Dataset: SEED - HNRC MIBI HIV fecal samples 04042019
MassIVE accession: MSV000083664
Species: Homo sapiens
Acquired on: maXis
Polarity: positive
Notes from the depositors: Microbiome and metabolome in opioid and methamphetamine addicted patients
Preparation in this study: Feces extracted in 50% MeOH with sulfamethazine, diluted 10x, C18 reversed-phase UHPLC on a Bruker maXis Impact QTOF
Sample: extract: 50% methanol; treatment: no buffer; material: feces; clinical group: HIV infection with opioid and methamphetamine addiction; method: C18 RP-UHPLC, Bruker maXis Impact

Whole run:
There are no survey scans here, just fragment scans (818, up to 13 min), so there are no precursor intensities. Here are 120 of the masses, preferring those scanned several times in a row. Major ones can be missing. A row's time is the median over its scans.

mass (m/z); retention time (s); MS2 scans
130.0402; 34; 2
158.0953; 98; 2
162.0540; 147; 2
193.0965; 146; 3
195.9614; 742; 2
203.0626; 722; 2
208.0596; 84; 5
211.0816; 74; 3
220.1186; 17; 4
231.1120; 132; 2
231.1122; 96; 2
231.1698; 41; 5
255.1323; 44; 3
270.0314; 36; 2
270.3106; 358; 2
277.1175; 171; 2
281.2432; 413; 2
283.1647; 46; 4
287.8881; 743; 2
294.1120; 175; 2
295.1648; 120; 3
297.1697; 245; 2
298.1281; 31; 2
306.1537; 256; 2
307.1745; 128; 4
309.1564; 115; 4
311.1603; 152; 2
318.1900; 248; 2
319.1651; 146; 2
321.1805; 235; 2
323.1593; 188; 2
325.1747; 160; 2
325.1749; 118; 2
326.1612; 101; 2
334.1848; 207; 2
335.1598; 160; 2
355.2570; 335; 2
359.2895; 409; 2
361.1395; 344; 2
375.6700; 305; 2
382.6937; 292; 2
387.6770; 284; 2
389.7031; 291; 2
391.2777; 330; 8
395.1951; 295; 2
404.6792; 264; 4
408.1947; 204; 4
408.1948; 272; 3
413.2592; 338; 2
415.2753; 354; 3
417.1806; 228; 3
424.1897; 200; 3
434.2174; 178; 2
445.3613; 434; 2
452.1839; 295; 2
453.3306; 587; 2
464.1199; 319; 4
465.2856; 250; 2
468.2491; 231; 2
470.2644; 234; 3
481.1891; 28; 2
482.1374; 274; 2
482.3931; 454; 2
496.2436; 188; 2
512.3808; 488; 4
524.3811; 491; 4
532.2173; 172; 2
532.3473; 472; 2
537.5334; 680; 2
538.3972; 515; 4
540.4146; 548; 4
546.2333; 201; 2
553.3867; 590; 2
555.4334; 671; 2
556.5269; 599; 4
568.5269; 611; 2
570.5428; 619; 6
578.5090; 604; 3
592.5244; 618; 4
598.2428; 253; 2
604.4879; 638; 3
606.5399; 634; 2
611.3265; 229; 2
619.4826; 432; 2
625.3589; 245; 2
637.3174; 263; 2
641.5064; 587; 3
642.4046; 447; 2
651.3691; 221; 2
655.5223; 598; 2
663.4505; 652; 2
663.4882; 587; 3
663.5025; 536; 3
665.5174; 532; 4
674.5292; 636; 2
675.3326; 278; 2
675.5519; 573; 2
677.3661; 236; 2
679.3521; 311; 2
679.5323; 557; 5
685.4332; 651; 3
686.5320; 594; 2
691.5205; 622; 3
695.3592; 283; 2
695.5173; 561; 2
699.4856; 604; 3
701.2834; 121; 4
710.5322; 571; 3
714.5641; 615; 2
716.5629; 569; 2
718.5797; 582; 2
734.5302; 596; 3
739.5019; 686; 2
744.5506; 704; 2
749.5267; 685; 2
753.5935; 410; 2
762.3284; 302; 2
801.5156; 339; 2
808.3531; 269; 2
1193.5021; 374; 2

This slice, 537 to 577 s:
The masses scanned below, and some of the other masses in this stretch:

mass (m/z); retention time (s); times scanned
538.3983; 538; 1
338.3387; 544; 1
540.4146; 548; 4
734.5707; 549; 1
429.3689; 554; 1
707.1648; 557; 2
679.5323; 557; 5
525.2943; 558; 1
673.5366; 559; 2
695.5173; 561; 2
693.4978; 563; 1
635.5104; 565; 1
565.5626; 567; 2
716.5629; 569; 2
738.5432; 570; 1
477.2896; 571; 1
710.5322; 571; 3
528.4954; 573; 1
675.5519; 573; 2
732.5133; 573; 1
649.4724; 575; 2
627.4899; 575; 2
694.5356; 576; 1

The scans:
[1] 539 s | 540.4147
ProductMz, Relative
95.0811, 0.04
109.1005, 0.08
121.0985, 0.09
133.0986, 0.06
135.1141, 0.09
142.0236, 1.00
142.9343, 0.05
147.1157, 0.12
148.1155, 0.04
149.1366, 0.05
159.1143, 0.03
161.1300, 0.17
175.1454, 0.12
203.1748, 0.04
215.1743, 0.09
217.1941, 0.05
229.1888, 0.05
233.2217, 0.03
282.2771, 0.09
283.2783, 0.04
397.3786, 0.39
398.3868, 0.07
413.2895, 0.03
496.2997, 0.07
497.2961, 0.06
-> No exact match. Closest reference: a known compound, CCC(CCC(C)C1CCC2C3CC=C4CC(OP(=O)(O)OCCN)CCC4(C)C3CCC12C)C(C)C ([M+H]+ 538.4020), shifted by +2.0157 (+H2). So [M+H]+ of C31H58NO4P. The scaffold is a hypothesis.
Peaks: 397.3786: C29H49+; 217.1941: C16H25+; 175.1454: C13H19+; 161.1300: C12H17+; 159.1143: C12H15+; 147.1157: C11H15+; 133.0986: C10H13+; 109.1005: C8H13+

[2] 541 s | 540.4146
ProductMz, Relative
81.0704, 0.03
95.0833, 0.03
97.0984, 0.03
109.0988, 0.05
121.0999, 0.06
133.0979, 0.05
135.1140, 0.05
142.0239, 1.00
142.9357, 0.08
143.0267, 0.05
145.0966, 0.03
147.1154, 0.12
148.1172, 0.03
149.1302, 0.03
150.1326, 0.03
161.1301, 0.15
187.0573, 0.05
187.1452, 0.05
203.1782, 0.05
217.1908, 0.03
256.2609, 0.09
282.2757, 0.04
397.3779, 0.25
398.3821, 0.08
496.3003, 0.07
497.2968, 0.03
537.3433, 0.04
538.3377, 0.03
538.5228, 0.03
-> Likely formula C31H58NO4P ([M+H]+, ion C31H59NO4P+).
Peaks: 397.3779: C29H49+; 282.2757: C18H36NO+; 256.2609: C16H34NO+; 203.1782: C15H23+; 187.1452: C14H19+; 161.1301: C12H17+; 147.1154: C11H15+; 142.0239: C2H9NO4P+; 121.0999: C9H13+; 109.0988: C8H13+
Chance of each structure for C31H58NO4P [M+H]+: CCC(CCC(C)C1CCC2C3CCC4CC(OP(=O)(O)OCCN)CCC4(C)C3CCC12C)C(C)C: 0.39; other: 0.61

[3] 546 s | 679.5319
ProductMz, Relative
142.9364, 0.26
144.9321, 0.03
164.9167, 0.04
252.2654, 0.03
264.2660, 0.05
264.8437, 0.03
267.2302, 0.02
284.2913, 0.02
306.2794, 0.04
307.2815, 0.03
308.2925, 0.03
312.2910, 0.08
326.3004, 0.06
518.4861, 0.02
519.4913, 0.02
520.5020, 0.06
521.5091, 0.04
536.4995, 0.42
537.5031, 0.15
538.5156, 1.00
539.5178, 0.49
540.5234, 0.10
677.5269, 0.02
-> [M+H]+ of PE-Cer 34:0;O3, C36H75N2O7P.
Peaks: 538.5156: C34H68NO3+; 536.4995: C34H66NO3+; 520.5020: C34H66NO2+; 326.3004: C20H40NO2+; 264.2660: C18H34N+

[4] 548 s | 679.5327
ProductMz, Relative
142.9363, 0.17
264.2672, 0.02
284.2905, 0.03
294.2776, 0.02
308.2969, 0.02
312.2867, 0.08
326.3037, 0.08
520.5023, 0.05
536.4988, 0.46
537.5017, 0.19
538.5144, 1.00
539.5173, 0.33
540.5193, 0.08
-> [M+H]+ of PE-Cer 34:0;O3, C36H75N2O7P.
Peaks: 538.5144: C34H68NO3+; 536.4988: C34H66NO3+; 520.5023: C34H66NO2+; 326.3037: C20H40NO2+; 312.2867: C19H38NO2+

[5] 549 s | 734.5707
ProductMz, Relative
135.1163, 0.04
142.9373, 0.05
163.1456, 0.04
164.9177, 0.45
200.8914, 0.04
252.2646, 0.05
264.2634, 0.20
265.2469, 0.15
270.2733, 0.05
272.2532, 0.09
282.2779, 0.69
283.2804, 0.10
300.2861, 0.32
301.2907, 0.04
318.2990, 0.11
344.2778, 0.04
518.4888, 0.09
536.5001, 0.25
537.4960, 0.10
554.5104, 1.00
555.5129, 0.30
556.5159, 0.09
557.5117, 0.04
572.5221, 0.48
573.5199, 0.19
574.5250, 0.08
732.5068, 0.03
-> Likely formula C40H79NO10 ([M+H]+, ion C40H80NO10+). Likely class: Sphingolipids.
Peaks: 573.5199: C38H69O3+; 572.5221: C34H70NO5+; 554.5104: C34H68NO4+; 537.4960: C38H65O+; 536.5001: C34H66NO3+; 344.2778: C19H38NO4+; 318.2990: C18H40NO3+; 300.2861: C18H38NO2+; 282.2779: C18H36NO+; 252.2646: C17H34N+; 135.1163: C10H15+

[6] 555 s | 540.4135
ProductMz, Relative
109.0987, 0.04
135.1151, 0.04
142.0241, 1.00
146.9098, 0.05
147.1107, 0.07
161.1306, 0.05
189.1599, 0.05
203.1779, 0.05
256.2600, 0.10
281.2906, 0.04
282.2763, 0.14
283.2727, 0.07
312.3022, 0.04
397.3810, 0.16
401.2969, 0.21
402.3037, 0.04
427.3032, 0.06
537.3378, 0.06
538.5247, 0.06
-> Likely formula C31H58NO4P ([M+H]+, ion C31H59NO4P+).
Peaks: 397.3810: C29H49+; 282.2763: C18H36NO+; 256.2600: C16H34NO+; 203.1779: C15H23+; 161.1306: C12H17+; 142.0241: C2H9NO4P+; 135.1151: C10H15+
Chance of each structure for C31H58NO4P [M+H]+: CCC(CCC(C)C1CCC2C3CCC4CC(OP(=O)(O)OCCN)CCC4(C)C3CCC12C)C(C)C: 0.43; other: 0.57

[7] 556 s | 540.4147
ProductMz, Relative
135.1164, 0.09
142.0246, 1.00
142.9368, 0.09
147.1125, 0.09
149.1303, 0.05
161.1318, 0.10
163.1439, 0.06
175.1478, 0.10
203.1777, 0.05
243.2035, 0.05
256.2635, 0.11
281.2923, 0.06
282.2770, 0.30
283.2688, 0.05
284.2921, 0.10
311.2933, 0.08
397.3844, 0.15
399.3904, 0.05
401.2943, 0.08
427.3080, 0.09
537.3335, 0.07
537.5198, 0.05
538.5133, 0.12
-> Likely formula C31H58NO4P ([M+H]+, ion C31H59NO4P+).
Peaks: 284.2921: C18H38NO+; 282.2770: C18H36NO+; 256.2635: C16H34NO+; 203.1777: C15H23+; 175.1478: C13H19+; 161.1318: C12H17+; 149.1303: C11H17+; 142.0246: C2H9NO4P+; 135.1164: C10H15+
Chance of each structure for C31H58NO4P [M+H]+: CCC(CCC(C)C1CCC2C3CCC4CC(OP(=O)(O)OCCN)CCC4(C)C3CCC12C)C(C)C: 0.43; other: 0.57

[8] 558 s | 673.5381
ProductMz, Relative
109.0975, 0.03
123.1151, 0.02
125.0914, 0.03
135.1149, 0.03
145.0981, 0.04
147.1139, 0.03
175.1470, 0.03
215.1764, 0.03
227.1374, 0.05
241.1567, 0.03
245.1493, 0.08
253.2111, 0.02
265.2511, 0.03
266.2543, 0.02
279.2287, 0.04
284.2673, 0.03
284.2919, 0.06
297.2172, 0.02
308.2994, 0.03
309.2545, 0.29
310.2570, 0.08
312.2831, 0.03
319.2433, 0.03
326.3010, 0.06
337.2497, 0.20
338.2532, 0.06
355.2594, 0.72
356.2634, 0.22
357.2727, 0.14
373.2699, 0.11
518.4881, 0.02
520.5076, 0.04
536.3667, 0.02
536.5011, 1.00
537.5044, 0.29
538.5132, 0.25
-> Ion formula C42H73O6+; adduct and structure open. A better scan would help confirm this.

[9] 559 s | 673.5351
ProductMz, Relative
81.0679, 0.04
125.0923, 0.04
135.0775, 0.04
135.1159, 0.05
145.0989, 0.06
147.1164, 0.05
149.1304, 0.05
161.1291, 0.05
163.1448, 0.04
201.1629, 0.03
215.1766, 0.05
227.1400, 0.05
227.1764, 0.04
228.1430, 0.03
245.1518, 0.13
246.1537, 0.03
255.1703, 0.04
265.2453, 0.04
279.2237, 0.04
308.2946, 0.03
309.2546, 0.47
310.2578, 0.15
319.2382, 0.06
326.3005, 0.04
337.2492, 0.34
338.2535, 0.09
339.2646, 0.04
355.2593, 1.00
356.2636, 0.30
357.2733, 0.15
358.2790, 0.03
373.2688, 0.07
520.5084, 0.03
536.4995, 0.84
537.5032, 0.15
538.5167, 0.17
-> Likely formula C42H72O6 ([M+H]+, ion C42H73O6+). Likely class: Steroids and steroid derivatives.
Peaks: 373.2688: C24H37O3+; 357.2733: C24H37O2+; 355.2593: C24H35O2+; 337.2492: C24H33O+; 319.2382: C24H31+; 309.2546: C23H33+; 255.1703: C18H23O+; 245.1518: C16H21O2+; 227.1400: C16H19O+; 215.1766: C16H23+; 149.1304: C11H17+; 147.1164: C11H15+; 145.0989: C11H13+; 135.1159: C10H15+
Chance of each structure for C42H72O6 [M+H]+: CCCCCCC(O)CCCCCCCCCCC(=O)OC1CCC2(C)C(CCC3C2CC(=O)C2(C)C(C(C)CCC(=O)O)CCC32)C1 (in silico): 0.09; CCCCCCCCC=CCCCCCCCC(=O)OC1CCC2(C)C(C1)CC(O)C1C2CC(O)C2(C)C(C(C)CCC(=O)O)CCC12: 0.07; other: 0.84

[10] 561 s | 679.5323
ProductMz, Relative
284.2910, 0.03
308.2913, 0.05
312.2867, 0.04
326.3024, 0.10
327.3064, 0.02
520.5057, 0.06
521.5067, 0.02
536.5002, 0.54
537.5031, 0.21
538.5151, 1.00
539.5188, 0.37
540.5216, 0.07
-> [M+H]+ of PE-Cer 34:0;O3, C36H75N2O7P.
Peaks: 538.5151: C34H68NO3+; 536.5002: C34H66NO3+; 520.5057: C34H66NO2+; 326.3024: C20H40NO2+; 312.2867: C19H38NO2+; 308.2913: C20H38NO+

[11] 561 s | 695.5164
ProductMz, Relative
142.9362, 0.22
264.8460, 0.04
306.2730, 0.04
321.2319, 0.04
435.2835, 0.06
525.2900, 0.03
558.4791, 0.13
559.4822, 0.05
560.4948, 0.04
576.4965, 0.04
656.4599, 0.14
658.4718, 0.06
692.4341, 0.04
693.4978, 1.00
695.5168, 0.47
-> Appears at about the same time as scan 9, and the two masses fit one molecule, C42H72O6, as [M+H]+ there and [M+Na]+ here. So this ion is probably C42H72NaO6+.

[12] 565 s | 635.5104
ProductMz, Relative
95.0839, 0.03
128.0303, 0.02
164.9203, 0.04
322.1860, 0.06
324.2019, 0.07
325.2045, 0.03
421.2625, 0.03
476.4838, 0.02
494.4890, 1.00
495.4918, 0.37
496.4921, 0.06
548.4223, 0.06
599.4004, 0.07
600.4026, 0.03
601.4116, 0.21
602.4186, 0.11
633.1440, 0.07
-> Likely formula C34H71N2O6P ([M+H]+, ion C34H72N2O6P+). Likely class: Organic phosphoric acids and derivatives.
Peaks: 494.4890: C32H64NO2+

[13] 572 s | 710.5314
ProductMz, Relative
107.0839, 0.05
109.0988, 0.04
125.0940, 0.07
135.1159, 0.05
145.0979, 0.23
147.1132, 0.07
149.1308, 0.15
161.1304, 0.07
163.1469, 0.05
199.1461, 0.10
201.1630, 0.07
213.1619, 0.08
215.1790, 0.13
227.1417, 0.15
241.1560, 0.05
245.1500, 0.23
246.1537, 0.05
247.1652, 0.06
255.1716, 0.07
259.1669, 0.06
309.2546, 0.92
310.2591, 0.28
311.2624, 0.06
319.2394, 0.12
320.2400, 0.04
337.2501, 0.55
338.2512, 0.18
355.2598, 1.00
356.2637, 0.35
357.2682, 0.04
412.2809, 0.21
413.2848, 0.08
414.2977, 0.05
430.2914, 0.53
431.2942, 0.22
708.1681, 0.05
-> Likely formula C44H71NO6 ([M+H]+, ion C44H72NO6+). Likely class: Steroids and steroid derivatives.
Peaks: 430.2914: C26H40NO4+; 414.2977: C26H40NO3+; 412.2809: C26H38NO3+; 355.2598: C24H35O2+; 337.2501: C24H33O+; 319.2394: C24H31+; 309.2546: C23H33+; 259.1669: C17H23O2+; 255.1716: C18H23O+; 247.1652: C16H23O2+; 245.1500: C16H21O2+; 241.1560: C17H21O+; 227.1417: C16H19O+; 215.1790: C16H23+; 213.1619: C16H21+; 201.1630: C15H21+; 199.1461: C15H19+; 163.1469: C12H19+; 161.1304: C12H17+; 149.1308: C11H17+; 135.1159: C10H15+; 125.0940: C8H13O+; 109.0988: C8H13+; 107.0839: C8H11+
Chance of each structure for C44H71NO6 [M+H]+: CCCCCC=CCC=CCCCCCCCC(=O)OC1CCC2(C)C(CCC3C2CC(=O)C2(C)C(C(C)CCC(=O)NCC(=O)O)CCC32)C1 (in silico): 0.21; other: 0.79

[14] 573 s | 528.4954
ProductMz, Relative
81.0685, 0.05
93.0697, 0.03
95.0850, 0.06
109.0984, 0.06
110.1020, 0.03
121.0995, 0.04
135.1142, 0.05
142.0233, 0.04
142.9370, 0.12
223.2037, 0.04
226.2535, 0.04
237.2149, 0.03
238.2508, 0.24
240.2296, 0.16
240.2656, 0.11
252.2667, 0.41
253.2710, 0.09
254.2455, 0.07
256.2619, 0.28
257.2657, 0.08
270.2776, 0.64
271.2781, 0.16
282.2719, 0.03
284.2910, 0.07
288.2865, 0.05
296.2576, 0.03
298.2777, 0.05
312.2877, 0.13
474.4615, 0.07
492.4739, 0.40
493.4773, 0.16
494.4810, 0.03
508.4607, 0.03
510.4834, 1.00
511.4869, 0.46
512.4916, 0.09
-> Likely formula C32H65NO4 ([M+H]+, ion C32H66NO4+). Likely class: Sphingolipids.
Peaks: 510.4834: C32H64NO3+ (H2O lost); 492.4739: C32H62NO2+ (2 H2O lost); 474.4615: C32H60NO+ (3 H2O lost); 312.2877: C19H38NO2+; 288.2865: C17H38NO2+; 284.2910: C18H38NO+; 270.2776: C17H36NO+; 256.2619: C16H34NO+; 254.2455: C16H32NO+; 252.2667: C17H34N+; 240.2656: C16H34N+; 240.2296: C15H30NO+; 238.2508: C16H32N+; 223.2037: C15H27O+; 135.1142: C10H15+; 95.0850: C7H11+; 81.0685: C6H9+

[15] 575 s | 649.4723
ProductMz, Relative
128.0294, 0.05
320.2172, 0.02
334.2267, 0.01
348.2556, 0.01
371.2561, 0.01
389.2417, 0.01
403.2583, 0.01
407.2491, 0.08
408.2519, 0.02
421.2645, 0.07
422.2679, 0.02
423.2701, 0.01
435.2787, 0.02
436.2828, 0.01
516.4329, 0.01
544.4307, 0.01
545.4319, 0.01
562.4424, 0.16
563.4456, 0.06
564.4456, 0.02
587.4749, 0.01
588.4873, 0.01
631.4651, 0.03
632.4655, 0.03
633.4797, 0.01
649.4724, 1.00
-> Likely formula C35H66N2O7 ([M+Na]+, ion C35H66N2NaO7+). Likely class: Carboxylic acids and derivatives.
Peaks: 649.4724: C35H66N2NaO7+ precursor; 631.4651: C35H64N2NaO6+ (H2O lost); 587.4749: C34H64N2NaO4+ (CH2O3 lost); 435.2787: C22H40N2NaO5+; 421.2645: C21H38N2NaO5+; 407.2491: C20H36N2NaO5+; 371.2561: C22H36NaO3+; 128.0294: C3H7NNaO3+
Chance of each structure for C35H66N2O7 [M+Na]+: CCCCCCCCCCCCCCC(=O)OC(CCCCCCC)CCCCCCC(=O)NCC(=O)NC(CO)C(=O)O: 0.09; CC(C)CCCCCCCCCCCC(=O)OC(CCCCCCCCCC(C)C)CC(=O)NCC(=O)NC(CO)C(=O)O (in silico): 0.07; NAGlySer 14:0/16:0, CCCCCCCCCCCCCC(=O)OC(CCCCCCCC)CCCCCCC(=O)NCC(=O)NC(CO)C(=O)O: 0.07; CC(C)CCCCCCCCCCC(=O)OC(CCCCCCCCCCC(C)C)CC(=O)NCC(=O)NC(CO)C(=O)O (in silico): 0.05; other: 0.72

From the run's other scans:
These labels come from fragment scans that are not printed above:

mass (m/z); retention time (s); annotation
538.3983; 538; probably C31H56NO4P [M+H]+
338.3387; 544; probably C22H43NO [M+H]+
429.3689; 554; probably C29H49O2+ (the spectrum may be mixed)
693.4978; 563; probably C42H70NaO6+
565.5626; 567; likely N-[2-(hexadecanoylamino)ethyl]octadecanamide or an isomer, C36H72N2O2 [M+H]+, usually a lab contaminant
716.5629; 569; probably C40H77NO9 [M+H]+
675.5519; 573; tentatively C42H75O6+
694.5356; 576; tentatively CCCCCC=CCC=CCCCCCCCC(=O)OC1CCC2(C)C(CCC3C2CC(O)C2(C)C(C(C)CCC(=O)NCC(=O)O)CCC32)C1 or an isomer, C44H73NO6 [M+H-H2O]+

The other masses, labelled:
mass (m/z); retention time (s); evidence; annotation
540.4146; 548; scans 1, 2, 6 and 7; probably C31H58NO4P [M+H]+
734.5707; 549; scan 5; probably C40H79NO10 [M+H]+
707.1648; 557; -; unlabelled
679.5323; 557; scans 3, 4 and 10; PE-Cer 34:0;O3, C36H75N2O7P [M+H]+
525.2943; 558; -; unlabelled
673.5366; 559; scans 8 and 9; probably C42H72O6 [M+H]+
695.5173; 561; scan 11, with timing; probably [M+Na]+ of the molecule that gives 673.5366 (C42H72O6)
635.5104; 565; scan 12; probably C34H71N2O6P [M+H]+
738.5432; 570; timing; probably [M+Na]+ of the molecule that gives 716.5629 (C40H77NO9)
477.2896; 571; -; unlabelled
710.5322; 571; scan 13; probably C44H71NO6 [M+H]+
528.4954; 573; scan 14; probably C32H65NO4 [M+H]+
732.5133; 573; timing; probably [M+Na]+ of the molecule that gives 710.5322 (C44H71NO6)
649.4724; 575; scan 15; probably C35H66N2O7 [M+Na]+
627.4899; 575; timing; probably [M+H]+ of the molecule that gives 649.4724 (C35H66N2O7)

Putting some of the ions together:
- At 559 s, 2 masses probably come from one molecule, C42H72O6: 673.5366 [M+H]+ and 695.5173 [M+Na]+.
- At 569 s, 2 masses probably come from one molecule, C40H77NO9: 716.5629 [M+H]+ and 738.5432 [M+Na]+.
- At 571 s, 2 masses probably come from one molecule, C44H71NO6: 710.5322 [M+H]+ and 732.5133 [M+Na]+.
- At 575 s, 2 masses probably come from one molecule, C35H66N2O7: 649.4724 [M+Na]+ and 627.4899 [M+H]+.